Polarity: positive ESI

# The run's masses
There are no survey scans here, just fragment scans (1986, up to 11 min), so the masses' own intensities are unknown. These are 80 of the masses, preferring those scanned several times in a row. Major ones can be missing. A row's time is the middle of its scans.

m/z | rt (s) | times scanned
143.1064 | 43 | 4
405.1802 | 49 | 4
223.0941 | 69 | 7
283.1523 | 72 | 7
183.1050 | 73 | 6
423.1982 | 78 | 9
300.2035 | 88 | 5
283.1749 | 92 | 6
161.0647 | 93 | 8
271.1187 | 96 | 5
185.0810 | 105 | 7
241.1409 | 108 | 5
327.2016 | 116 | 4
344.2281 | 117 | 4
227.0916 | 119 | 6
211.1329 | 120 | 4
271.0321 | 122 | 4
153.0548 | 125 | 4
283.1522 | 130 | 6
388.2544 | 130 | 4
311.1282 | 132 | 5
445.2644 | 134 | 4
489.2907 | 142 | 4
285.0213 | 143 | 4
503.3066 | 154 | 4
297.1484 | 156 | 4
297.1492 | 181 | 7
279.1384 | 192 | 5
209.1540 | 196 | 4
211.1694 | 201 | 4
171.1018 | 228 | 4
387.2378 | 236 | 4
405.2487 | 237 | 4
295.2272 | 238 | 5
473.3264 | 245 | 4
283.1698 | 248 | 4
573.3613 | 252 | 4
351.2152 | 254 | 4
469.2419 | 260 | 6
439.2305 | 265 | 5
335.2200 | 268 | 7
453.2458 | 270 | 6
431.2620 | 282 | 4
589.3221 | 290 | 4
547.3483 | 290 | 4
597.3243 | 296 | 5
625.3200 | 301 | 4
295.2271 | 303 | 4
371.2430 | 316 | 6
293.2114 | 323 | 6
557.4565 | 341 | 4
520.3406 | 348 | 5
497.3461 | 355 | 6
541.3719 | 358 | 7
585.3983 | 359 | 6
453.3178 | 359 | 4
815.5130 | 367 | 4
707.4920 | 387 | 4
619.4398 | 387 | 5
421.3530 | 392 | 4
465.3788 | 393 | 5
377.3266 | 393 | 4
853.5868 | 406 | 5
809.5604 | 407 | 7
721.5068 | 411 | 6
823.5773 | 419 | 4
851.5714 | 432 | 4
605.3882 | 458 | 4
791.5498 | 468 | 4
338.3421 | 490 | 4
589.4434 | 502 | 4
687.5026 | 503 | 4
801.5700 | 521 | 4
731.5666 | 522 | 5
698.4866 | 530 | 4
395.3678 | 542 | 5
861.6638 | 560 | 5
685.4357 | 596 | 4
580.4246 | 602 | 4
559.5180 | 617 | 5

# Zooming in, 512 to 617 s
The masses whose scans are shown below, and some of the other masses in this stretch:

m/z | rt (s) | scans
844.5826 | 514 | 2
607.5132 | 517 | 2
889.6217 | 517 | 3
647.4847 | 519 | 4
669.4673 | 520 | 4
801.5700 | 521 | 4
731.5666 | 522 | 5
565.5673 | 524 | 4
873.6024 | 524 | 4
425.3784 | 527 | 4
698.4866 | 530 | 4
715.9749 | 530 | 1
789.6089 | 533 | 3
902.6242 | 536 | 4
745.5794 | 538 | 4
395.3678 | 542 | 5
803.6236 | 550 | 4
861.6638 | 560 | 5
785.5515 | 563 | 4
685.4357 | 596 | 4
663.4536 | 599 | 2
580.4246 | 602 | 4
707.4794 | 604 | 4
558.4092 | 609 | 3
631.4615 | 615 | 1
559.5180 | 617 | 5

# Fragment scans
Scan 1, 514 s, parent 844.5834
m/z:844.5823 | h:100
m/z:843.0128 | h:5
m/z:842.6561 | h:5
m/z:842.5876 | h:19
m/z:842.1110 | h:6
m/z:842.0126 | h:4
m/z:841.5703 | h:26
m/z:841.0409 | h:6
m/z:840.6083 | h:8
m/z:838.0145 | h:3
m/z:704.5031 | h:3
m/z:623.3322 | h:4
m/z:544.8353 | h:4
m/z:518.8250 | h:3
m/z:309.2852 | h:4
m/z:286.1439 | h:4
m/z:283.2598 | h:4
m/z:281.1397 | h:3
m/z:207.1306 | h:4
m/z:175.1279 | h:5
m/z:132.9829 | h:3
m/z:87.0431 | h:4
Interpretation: Ion formula probably C47H84NNaO8P+. Another ion of the same compound would help confirm this.

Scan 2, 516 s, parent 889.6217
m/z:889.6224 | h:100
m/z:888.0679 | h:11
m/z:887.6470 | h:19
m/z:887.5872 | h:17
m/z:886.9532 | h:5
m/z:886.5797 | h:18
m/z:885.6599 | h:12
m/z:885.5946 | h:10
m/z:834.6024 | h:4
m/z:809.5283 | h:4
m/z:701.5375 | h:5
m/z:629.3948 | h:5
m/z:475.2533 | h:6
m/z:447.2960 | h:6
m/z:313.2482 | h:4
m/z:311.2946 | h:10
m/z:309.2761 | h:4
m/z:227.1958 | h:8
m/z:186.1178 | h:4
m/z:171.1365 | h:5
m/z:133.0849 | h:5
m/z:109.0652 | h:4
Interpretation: Ion formula probably C46H90NaO14+. A better scan would help confirm this.

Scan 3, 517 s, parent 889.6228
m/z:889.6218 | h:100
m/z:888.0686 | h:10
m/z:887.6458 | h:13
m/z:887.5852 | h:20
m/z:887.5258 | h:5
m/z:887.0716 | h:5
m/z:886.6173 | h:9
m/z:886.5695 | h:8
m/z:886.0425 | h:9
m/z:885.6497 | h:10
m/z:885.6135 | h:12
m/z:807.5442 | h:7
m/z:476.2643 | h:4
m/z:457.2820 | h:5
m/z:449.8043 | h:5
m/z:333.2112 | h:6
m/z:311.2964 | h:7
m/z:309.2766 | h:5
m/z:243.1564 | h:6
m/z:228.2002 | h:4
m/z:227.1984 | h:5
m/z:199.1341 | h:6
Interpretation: Ion formula probably C46H90NaO14+. A better scan would help confirm this.

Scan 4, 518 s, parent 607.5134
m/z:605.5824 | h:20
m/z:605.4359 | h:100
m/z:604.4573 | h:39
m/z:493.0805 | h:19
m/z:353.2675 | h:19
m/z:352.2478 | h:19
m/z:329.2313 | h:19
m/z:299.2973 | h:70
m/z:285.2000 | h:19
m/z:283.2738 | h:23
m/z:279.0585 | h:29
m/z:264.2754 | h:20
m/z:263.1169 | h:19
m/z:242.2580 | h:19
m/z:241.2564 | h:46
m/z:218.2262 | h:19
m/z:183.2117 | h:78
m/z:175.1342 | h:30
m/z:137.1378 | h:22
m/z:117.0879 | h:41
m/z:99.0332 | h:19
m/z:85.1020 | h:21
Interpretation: No confident formula. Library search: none.

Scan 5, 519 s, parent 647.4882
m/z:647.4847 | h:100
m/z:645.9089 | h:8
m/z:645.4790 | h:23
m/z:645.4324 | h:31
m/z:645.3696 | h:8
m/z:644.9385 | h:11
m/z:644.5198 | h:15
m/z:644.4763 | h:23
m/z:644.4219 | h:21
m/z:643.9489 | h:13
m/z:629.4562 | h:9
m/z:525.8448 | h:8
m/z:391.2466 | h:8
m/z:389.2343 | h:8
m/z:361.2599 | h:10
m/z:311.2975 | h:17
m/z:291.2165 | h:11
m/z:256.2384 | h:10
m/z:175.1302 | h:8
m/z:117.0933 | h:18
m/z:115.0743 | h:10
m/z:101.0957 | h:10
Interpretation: Small ions: 101.0957 C6H13O+. No confident formula. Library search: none.

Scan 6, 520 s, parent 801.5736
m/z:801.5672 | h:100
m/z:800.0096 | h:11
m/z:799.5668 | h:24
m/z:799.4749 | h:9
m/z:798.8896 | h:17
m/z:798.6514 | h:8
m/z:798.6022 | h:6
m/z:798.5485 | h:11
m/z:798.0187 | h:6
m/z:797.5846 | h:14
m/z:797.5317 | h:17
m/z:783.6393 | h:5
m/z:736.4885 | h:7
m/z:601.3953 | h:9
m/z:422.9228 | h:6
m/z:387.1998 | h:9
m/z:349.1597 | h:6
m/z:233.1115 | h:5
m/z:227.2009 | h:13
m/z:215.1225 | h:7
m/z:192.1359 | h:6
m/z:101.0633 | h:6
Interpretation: Ion formula probably C42H82NaO12+. A better scan would help confirm this.

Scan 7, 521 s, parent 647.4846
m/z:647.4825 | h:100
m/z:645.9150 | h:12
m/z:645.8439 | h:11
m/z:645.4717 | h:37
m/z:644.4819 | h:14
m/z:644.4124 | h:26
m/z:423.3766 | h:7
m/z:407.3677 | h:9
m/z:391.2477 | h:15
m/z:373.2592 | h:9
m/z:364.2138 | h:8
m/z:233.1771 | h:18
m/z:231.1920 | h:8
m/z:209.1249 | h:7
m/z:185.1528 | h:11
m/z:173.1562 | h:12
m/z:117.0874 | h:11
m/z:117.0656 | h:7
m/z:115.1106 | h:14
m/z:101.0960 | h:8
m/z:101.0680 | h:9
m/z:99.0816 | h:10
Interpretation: Small ions: 117.0656 C4H9N2O2+, 101.0960 C6H13O+. No confident formula. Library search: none.

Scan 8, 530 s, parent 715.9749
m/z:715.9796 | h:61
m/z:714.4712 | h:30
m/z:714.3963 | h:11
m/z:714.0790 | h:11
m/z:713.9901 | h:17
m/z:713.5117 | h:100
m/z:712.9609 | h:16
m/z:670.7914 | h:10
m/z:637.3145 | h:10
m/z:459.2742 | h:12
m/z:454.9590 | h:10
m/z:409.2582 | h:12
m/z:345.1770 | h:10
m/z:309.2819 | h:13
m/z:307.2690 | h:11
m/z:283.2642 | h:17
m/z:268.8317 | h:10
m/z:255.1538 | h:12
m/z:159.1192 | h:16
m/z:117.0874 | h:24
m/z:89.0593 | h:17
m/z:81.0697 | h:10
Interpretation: Small ions: 89.0593 C4H9O2+, 81.0697 C6H9+. No confident formula. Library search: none.

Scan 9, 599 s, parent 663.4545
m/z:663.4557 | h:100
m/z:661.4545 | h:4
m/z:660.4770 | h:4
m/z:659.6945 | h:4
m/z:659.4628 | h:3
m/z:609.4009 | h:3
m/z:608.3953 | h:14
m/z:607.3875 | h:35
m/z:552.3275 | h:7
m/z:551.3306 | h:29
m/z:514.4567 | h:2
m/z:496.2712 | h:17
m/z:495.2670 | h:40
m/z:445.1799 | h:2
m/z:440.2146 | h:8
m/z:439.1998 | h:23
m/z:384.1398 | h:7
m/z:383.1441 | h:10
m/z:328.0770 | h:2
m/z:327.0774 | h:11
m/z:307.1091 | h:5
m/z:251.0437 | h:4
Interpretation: [M+H]+, C42H63O4P, CC(C)(C)c1ccc(OP(=O)(Oc2ccc(C(C)(C)C)cc2C(C)(C)C)Oc2ccc(C(C)(C)C)cc2C(C)(C)C)c(C(C)(C)C)c1, Tris(2,4-di-tert-butylphenyl)phosphate [level 2].
Assigned peaks:
- 663.4557 = C42H64O4P+ (precursor)
- 608.3953 = C38H57O4P+•
- 607.3875 = C38H56O4P+ loss of C4H8
- 495.2670 = C30H40O4P+
- 327.0774 = C18H16O4P+

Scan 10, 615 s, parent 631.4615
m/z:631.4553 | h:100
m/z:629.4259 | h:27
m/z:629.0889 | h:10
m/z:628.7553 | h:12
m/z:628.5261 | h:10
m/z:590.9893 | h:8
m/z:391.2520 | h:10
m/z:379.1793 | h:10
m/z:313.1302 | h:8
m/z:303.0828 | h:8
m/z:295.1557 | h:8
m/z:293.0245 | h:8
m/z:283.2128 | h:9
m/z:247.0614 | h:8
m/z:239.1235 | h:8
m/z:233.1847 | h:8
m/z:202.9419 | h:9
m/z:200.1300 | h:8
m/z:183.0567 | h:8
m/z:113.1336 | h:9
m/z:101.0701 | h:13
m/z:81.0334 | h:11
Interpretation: Small ions: 101.0701 C4H9N2O+, 81.0334 C5H5O+. No confident formula. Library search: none.

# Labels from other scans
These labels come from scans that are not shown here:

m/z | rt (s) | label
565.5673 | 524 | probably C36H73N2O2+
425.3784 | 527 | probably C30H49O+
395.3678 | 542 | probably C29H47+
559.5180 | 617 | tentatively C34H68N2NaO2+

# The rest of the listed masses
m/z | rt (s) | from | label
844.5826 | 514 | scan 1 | tentatively C47H84NNaO8P+
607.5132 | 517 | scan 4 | unknown
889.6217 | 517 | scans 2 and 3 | tentatively C46H90NaO14+
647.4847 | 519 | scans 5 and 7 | unknown
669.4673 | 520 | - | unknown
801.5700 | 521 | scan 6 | tentatively C42H82NaO12+
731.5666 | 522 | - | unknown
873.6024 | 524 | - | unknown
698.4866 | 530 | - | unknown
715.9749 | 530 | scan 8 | unknown
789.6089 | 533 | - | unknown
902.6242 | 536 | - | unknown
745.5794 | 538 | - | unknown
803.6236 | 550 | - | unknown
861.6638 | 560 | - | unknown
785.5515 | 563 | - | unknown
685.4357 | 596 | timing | probably [M+Na]+ of the molecule that gives 663.4536 (putatively Tris(2,4-di-tert-butylphenyl)phosphate), usually a lab contaminant
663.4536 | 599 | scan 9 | putatively Tris(2,4-di-tert-butylphenyl)phosphate, C42H63O4P [M+H]+, usually a lab contaminant
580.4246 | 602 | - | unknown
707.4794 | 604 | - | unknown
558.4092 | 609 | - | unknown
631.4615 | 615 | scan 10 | unknown

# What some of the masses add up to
- At 599 s, 2 masses probably come from one molecule, putatively Tris(2,4-di-tert-butylphenyl)phosphate (C42H63O4P), usually a lab contaminant: 663.4536 [M+H]+ and 685.4357 [M+Na]+.